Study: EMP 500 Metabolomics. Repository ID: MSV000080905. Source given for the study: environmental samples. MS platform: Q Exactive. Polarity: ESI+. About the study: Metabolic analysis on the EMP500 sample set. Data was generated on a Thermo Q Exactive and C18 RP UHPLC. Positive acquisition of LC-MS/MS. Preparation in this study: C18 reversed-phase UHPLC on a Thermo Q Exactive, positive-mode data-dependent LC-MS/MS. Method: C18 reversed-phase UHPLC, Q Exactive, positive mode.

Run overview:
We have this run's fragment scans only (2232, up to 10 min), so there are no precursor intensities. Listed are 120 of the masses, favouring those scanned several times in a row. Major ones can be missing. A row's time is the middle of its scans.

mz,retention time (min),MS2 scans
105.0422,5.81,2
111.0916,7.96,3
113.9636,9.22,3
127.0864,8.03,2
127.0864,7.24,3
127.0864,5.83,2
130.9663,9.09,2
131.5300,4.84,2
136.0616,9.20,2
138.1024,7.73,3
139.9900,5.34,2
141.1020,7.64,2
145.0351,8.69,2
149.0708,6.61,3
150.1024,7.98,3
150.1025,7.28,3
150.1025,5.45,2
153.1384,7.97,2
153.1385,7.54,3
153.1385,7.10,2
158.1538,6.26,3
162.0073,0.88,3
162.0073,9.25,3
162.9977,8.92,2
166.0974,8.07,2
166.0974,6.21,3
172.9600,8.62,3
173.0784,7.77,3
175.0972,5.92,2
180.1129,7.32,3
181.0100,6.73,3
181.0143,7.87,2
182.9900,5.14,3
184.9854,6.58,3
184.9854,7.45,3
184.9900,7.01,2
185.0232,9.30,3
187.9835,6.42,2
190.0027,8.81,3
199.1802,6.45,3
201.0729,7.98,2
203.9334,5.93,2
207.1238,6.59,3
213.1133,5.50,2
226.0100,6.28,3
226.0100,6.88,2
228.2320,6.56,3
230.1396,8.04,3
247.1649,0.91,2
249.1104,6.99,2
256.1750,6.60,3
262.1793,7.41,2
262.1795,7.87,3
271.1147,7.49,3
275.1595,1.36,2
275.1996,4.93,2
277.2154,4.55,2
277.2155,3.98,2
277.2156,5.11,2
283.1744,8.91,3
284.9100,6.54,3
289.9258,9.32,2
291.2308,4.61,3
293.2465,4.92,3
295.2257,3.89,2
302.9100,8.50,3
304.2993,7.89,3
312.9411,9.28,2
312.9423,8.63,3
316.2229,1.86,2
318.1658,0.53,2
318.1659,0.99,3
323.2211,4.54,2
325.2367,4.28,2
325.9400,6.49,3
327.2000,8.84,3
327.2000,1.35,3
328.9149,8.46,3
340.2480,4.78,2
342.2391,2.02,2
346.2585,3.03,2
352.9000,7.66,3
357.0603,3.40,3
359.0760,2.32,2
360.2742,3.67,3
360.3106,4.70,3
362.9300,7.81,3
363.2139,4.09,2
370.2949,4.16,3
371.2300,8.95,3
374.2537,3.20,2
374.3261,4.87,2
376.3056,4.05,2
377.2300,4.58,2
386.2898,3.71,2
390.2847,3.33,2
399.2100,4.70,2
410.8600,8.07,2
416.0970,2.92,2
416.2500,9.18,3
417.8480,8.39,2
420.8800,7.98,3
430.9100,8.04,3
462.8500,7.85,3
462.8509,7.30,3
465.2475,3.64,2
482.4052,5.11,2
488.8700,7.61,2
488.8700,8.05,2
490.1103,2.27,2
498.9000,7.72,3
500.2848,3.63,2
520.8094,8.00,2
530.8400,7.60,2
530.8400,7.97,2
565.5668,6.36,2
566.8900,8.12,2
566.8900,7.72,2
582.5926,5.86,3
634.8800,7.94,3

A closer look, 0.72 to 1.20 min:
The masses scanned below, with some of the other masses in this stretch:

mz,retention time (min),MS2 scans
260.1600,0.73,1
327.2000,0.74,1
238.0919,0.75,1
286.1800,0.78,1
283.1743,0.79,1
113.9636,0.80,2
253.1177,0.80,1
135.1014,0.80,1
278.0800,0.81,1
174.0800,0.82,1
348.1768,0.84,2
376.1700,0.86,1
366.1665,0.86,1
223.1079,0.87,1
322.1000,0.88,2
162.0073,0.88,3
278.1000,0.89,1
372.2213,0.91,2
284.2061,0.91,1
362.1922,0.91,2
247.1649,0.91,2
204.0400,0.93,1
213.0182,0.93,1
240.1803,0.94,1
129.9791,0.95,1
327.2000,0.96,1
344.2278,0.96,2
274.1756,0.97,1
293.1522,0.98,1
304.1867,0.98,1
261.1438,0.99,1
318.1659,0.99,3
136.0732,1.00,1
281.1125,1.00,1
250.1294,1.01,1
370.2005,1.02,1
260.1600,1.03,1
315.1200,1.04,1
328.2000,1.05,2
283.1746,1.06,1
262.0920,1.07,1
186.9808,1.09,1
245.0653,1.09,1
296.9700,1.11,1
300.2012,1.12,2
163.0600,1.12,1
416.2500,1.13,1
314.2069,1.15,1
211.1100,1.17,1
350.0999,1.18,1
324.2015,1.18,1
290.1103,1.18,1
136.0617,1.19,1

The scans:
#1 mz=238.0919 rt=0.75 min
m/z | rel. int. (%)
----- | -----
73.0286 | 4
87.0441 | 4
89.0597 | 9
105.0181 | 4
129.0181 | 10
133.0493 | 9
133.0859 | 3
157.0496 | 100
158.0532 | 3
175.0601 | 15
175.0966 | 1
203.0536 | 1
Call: C8H16NO7+; most likely C8H12O7 as [M+NH4]+. No structure assigned.
Peak assignments:
- 87.0441 = C4H7O2+
- 89.0597 = C4H9O2+
- 105.0181 = C3H5O4+
- 129.0181 = C5H5O4+
- 133.0493 = C5H9O4+
- 157.0496 = C7H9O4+
- 175.0601 = C7H11O5+

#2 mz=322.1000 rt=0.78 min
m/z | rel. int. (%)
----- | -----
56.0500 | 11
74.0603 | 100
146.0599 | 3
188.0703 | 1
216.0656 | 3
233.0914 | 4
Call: Fragments with one fitting formula: 74.0603 C3H8NO+, 56.0500 C3H6N+.

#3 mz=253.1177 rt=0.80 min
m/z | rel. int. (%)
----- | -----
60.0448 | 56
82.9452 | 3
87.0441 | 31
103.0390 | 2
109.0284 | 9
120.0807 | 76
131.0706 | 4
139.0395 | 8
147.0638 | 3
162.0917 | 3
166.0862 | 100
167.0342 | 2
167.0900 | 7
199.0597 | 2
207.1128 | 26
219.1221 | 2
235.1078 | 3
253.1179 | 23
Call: Tentative: Ser-phe (C12H16N2O4, [M+H]+), NC(CO)C(=O)NC(Cc1ccccc1)C(=O)O, or a close isomer.
Peak assignments:
- 60.0448 = C2H6NO+
- 120.0807 = C8H10N+
- 162.0917 = C10H12NO+
- 166.0862 = C9H12NO2+
- 207.1128 = C11H15N2O2+
- 235.1078 = C12H15N2O3+
- 253.1179 = C12H17N2O4+ precursor

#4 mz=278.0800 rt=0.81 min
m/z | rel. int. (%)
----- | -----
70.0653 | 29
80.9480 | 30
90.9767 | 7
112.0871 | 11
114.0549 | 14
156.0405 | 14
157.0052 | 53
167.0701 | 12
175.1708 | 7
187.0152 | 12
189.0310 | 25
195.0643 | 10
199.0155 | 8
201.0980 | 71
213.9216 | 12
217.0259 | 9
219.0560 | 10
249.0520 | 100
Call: Fragments with one fitting formula: 114.0549 C5H8NO2+, 70.0653 C4H8N+.

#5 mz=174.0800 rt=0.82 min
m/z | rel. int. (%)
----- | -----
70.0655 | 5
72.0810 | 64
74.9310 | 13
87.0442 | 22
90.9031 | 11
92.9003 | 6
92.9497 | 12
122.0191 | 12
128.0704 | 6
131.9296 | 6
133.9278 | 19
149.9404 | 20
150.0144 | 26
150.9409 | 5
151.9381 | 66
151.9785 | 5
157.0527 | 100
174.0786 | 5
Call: Neutral losses: NH3 to 157.0527. Fragments with one fitting formula: 72.0810 C4H10N+, 70.0655 C4H8N+.

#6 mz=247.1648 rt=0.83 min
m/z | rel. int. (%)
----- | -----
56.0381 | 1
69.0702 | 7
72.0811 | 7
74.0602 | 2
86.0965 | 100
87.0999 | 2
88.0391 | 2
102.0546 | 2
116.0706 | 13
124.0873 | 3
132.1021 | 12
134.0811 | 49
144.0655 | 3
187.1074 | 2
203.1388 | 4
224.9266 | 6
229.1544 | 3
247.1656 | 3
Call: C11H23N2O4+; most likely C11H22N2O4 as [M+H]+. No structure assigned.
Peak assignments:
- 69.0702 = C5H9+
- 72.0811 = C4H10N+
- 86.0965 = C5H12N+
- 116.0706 = C5H10NO2+
- 132.1021 = C6H14NO2+
- 134.0811 = C5H12NO3+
- 247.1656 = C11H23N2O4+ precursor

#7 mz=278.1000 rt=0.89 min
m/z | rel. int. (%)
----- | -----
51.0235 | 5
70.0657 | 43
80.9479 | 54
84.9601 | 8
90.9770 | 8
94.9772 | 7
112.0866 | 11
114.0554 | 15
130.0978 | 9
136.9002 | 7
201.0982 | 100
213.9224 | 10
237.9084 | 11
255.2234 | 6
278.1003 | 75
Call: Fragments with one fitting formula: 114.0554 C5H8NO2+, 112.0866 C5H10N3+, 70.0657 C4H8N+, 51.0235 C4H3+.

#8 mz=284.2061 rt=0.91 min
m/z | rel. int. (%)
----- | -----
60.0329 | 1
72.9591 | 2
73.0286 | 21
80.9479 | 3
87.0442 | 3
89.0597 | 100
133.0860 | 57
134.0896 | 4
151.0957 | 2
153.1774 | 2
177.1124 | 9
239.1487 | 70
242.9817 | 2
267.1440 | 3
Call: C12H30NO6+; most likely C12H26O6 as [M+NH4]+. No structure assigned.
Peak assignments:
- 73.0286 = C3H5O2+
- 89.0597 = C4H9O2+
- 133.0860 = C6H13O3+
- 239.1487 = C10H23O6+
Structure candidates for C12H26O6 [M+NH4]+, most likely first:
- 54% 3,6,9,12,15-Pentaoxaheptadecan-1-ol, CCOCCOCCOCCOCCOCCO
- 46% other

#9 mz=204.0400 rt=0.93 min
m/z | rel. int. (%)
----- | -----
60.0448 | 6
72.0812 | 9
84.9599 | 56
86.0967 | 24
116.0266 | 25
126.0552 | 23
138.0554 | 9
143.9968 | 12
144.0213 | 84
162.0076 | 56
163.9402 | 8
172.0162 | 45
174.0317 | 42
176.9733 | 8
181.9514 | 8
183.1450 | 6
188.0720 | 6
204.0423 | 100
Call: Fragments with one fitting formula: 126.0552 C6H8NO2+.

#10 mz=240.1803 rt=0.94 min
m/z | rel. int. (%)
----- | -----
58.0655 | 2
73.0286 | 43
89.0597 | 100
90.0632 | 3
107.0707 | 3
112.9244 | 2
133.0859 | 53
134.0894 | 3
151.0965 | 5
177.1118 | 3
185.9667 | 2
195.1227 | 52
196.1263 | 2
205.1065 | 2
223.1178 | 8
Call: [M+NH4]+ of C10H22O5; best candidate, uncertain: 3,6,9,12-Tetraoxatetradecan-1-ol, CCOCCOCCOCCOCCO.
Peak assignments:
- 73.0286 = C3H5O2+
- 89.0597 = C4H9O2+
- 151.0965 = C6H15O4+
- 195.1227 = C8H19O5+
Structure candidates for C10H22O5 [M+NH4]+, most likely first:
- 54% 3,6,9,12-Tetraoxatetradecan-1-ol, CCOCCOCCOCCOCCO
- 46% other

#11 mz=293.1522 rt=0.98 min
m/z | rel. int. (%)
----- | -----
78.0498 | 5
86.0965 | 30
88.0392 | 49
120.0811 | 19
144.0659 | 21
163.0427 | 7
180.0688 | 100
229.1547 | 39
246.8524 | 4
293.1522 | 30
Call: C12H25N2O4S+; most likely C12H24N2O4S as [M+H]+. No structure assigned.
Peak assignments:
- 86.0965 = C5H12N+
- 88.0392 = C3H6NO2+
- 120.0811 = C8H10N+
- 144.0659 = C6H10NO3+
- 163.0427 = C6H11O3S+
- 180.0688 = C6H14NO3S+
- 229.1547 = C11H21N2O3+
- 293.1522 = C12H25N2O4S+ precursor

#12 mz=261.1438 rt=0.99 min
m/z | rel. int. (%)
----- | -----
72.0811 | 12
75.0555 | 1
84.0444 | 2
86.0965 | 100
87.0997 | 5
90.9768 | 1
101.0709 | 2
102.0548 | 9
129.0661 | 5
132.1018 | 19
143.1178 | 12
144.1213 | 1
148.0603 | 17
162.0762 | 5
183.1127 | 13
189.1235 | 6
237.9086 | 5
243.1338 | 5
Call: C11H21N2O5+; most likely C11H20N2O5 as [M+H]+. No structure assigned.
Peak assignments:
- 72.0811 = C4H10N+
- 86.0965 = C5H12N+
- 102.0548 = C4H8NO2+
- 129.0661 = C5H9N2O2+
- 132.1018 = C6H14NO2+
- 143.1178 = C7H15N2O+
- 148.0603 = C5H10NO4+
- 162.0762 = C6H12NO4+
- 183.1127 = C9H15N2O2+
- 189.1235 = C8H17N2O3+
- 243.1338 = C11H19N2O4+

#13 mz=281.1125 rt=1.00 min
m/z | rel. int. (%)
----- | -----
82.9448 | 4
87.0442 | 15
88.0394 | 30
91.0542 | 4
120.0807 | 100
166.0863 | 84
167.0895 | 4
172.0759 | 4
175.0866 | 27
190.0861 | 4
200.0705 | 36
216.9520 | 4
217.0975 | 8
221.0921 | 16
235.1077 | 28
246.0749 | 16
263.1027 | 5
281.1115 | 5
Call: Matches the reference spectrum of Asp-Phe. Formula C13H16N2O5, ion [M+H]+, structure C(c1ccccc1)C(NC(=O)C(N)CC(=O)O)C(=O)O.
Peak assignments:
- 88.0394 = C3H6NO2+
- 91.0542 = C7H7+ benzyl/tropylium
- 120.0807 = C8H10N+ phenylalanine immonium
- 166.0863 = C9H12NO2+
- 172.0759 = C11H10NO+
- 175.0866 = C10H11N2O+
- 190.0861 = C11H12NO2+
- 200.0705 = C12H10NO2+
- 217.0975 = C12H13N2O2+
- 221.0921 = C11H13N2O3+
- 235.1077 = C12H15N2O3+
- 246.0749 = C13H12NO4+
- 263.1027 = C13H15N2O4+
- 281.1115 = C13H17N2O5+ precursor

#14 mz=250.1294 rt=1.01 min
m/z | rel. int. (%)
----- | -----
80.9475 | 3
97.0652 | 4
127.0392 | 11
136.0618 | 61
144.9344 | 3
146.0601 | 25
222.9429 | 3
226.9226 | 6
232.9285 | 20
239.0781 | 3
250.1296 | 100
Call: Composition C11H16N5O2+; not identified further. This scan alone may not settle the call.
Peak assignments:
- 97.0652 = C6H9O+
- 136.0618 = C5H6N5+
- 146.0601 = C9H8NO+
- 250.1296 = C11H16N5O2+ precursor

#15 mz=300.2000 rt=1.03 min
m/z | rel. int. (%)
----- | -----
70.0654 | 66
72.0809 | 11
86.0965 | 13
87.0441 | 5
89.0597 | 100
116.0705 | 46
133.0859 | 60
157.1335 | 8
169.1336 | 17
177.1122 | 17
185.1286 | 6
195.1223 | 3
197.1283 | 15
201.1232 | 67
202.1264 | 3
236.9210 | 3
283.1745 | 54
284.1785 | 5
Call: Composition C12H30NO7+; not identified further.
Peak assignments:
- 87.0441 = C4H7O2+
- 89.0597 = C4H9O2+
- 133.0859 = C6H13O3+
- 283.1745 = C12H27O7+

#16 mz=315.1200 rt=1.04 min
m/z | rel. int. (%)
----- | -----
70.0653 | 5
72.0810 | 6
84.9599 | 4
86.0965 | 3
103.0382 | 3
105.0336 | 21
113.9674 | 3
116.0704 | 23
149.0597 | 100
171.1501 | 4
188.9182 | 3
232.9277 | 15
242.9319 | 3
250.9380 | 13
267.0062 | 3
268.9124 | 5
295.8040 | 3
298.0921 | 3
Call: Fragments with one fitting formula: 116.0704 C5H10NO2+, 72.0810 C4H10N+, 70.0653 C4H8N+.

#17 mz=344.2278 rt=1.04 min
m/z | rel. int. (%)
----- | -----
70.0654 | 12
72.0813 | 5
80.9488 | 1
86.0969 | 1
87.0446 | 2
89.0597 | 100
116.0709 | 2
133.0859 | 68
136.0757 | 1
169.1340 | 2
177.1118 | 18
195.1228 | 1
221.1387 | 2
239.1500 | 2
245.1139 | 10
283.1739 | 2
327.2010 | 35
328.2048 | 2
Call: heptaethylene glycol, OCCOCCOCCOCCOCCOCCOCCO; C14H30O8, [M+NH4]+. No standard was run.
Peak assignments:
- 89.0597 = C4H9O2+
- 133.0859 = C6H13O3+
- 177.1118 = C8H17O4+
- 327.2010 = C14H31O8+
Structure candidates for C14H30O8 [M+NH4]+, most likely first:
- 95% heptaethylene glycol, OCCOCCOCCOCCOCCOCCOCCO
- 5% other

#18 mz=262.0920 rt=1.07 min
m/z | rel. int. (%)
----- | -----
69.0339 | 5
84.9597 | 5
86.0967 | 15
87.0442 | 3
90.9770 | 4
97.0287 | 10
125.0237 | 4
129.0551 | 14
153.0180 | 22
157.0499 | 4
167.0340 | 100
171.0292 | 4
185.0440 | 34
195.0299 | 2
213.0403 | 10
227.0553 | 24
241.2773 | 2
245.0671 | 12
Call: Tentative composition C10H16NO7+.
Peak assignments:
- 69.0339 = C4H5O+
- 86.0967 = C5H12N+
- 97.0287 = C5H5O2+
- 129.0551 = C6H9O3+
- 153.0180 = C7H5O4+
- 157.0499 = C7H9O4+
- 167.0340 = C8H7O4+
- 171.0292 = C7H7O5+
- 185.0440 = C8H9O5+
- 213.0403 = C9H9O6+
- 227.0553 = C10H11O6+
- 245.0671 = C10H13O7+

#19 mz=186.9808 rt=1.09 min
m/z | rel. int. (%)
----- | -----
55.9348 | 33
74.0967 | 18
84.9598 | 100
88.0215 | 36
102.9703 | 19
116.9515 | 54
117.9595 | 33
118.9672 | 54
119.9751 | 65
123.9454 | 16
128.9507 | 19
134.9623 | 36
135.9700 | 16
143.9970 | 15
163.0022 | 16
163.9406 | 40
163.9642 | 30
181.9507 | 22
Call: Reads as inorganic or metal-containing ion.

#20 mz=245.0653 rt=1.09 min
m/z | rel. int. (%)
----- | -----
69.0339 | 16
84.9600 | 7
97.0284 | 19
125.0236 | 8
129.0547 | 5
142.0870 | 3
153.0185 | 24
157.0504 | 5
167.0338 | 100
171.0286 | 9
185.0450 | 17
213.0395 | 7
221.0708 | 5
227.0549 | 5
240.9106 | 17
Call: C10H13O7+; most likely C10H12O7 as [M+H]+. No structure assigned.
Peak assignments:
- 69.0339 = C4H5O+
- 97.0284 = C5H5O2+
- 125.0236 = C6H5O3+
- 129.0547 = C6H9O3+
- 153.0185 = C7H5O4+
- 157.0504 = C7H9O4+
- 167.0338 = C8H7O4+
- 171.0286 = C7H7O5+
- 185.0450 = C8H9O5+
- 213.0395 = C9H9O6+
- 227.0549 = C10H11O6+

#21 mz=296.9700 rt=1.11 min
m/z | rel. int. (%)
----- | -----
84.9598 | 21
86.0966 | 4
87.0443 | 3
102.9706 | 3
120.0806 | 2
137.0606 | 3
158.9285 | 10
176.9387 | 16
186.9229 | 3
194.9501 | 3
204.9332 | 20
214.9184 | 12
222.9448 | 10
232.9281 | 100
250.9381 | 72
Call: Reads as inorganic or metal-containing ion.

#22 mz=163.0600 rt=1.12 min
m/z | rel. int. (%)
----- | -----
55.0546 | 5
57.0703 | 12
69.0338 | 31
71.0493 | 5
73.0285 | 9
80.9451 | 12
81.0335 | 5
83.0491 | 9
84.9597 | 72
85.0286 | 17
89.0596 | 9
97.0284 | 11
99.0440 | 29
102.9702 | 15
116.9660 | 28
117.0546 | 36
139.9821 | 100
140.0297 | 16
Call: Composition C6H11O5+; not identified further. Some main peaks are unassigned, so the spectrum may be mixed.

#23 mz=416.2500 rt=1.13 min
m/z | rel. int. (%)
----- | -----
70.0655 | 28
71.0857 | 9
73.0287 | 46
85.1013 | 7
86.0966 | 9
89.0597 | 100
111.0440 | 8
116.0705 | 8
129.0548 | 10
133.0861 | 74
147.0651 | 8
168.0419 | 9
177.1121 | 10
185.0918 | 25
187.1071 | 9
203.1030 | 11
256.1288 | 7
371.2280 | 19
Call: Tentative composition C17H38NO10+.
Peak assignments:
- 71.0857 = C5H11+
- 73.0287 = C3H5O2+
- 85.1013 = C6H13+
- 89.0597 = C4H9O2+
- 111.0440 = C6H7O2+
- 129.0548 = C6H9O3+
- 133.0861 = C6H13O3+
- 147.0651 = C6H11O4+
- 177.1121 = C8H17O4+
- 371.2280 = C16H35O9+

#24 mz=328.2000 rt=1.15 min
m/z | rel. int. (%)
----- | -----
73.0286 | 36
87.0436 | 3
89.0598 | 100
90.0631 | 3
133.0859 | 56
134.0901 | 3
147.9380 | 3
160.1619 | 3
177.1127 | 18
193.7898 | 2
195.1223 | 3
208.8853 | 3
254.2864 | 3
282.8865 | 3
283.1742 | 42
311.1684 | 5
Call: Fragments with one fitting formula: 89.0598 C4H9O2+, 73.0286 C3H5O2+.

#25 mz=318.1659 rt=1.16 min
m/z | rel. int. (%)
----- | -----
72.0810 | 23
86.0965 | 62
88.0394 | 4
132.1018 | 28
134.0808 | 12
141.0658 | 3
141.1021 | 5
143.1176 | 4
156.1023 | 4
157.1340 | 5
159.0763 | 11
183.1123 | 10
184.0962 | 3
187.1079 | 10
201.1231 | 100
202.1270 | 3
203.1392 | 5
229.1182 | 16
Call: C13H24N3O6+; most likely C13H23N3O6 as [M+H]+. No structure assigned.
Peak assignments:
- 72.0810 = C4H10N+
- 86.0965 = C5H12N+
- 132.1018 = C6H14NO2+
- 134.0808 = C5H12NO3+
- 141.1021 = C7H13N2O+
- 143.1176 = C7H15N2O+
- 156.1023 = C8H14NO2+
- 157.1340 = C8H17N2O+
- 159.0763 = C6H11N2O3+
- 183.1123 = C9H15N2O2+
- 187.1079 = C8H15N2O3+
- 201.1231 = C9H17N2O3+
- 203.1392 = C9H19N2O3+
- 229.1182 = C10H17N2O4+
Structure candidates for C13H23N3O6 [M+H]+, most likely first:
- 12% Asp-Leu-Ala, CC(C)CC(NC(=O)C(N)CC(=O)O)C(=O)NC(C)C(=O)O
- 7% Asp-Ile-Ala, CCC(C)C(NC(=O)C(N)CC(=O)O)C(=O)NC(C)C(=O)O
- 81% other

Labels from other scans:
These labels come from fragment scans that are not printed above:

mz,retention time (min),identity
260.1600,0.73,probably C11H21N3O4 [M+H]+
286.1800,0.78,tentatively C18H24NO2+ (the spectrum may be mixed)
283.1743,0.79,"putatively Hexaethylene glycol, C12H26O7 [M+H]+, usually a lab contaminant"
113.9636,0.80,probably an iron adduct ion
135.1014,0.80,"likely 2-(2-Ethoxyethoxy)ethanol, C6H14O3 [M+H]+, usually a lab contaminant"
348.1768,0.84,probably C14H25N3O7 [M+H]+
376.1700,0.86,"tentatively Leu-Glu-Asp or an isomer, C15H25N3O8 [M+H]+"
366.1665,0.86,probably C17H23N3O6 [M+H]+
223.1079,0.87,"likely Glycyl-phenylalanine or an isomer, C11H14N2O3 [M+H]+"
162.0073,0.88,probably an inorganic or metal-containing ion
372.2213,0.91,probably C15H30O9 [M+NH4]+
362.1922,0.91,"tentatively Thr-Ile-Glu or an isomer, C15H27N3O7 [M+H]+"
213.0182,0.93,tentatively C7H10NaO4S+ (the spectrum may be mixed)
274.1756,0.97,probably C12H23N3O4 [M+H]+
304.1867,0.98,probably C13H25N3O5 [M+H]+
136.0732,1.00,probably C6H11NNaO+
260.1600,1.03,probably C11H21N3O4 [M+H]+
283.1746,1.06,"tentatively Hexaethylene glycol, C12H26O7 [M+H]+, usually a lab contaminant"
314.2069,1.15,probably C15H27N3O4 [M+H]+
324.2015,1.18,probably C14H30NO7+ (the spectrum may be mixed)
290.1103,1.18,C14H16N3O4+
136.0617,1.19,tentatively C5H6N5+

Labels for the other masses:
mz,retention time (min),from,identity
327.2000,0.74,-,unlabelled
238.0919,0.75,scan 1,probably C8H12O7 [M+NH4]+
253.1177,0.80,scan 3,"tentatively Ser-phe or an isomer, C12H16N2O4 [M+H]+"
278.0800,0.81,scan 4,unlabelled
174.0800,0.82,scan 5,unlabelled
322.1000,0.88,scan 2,unlabelled
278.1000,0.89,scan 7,unlabelled
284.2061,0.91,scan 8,probably C12H26O6 [M+NH4]+
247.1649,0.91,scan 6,probably C11H22N2O4 [M+H]+
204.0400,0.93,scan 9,unlabelled
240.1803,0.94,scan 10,"tentatively 3,6,9,12-Tetraoxatetradecan-1-ol, C10H22O5 [M+NH4]+, usually a lab contaminant"
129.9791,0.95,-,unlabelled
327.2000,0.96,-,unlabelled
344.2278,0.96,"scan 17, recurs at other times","heptaethylene glycol, C14H30O8 [M+NH4]+, usually a lab contaminant (perhaps background, or a peak's tail)"
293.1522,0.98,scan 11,probably C12H24N2O4S [M+H]+
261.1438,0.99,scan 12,probably C11H20N2O5 [M+H]+
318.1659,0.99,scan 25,probably C13H23N3O6 [M+H]+
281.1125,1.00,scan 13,"putatively Asp-Phe, C13H16N2O5 [M+H]+"
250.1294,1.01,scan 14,probably C11H16N5O2+
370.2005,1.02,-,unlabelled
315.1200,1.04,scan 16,unlabelled
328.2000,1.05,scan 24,unlabelled
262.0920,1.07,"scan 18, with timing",probably [M+NH4]+ of the molecule that gives 245.0653 (C10H12O7)
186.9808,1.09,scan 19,probably an inorganic or metal-containing ion
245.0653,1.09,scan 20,probably C10H12O7 [M+H]+
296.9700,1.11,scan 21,probably an inorganic or metal-containing ion
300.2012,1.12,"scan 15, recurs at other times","C12H30NO7+ (perhaps background, or a peak's tail)"
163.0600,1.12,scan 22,probably C6H11O5+ (the spectrum may be mixed)
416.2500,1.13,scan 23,tentatively C17H38NO10+
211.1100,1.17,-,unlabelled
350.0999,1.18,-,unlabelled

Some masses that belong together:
- At 1.09 min, 2 masses probably come from one molecule, C10H12O7: 245.0653 [M+H]+ and 262.0920 [M+NH4]+.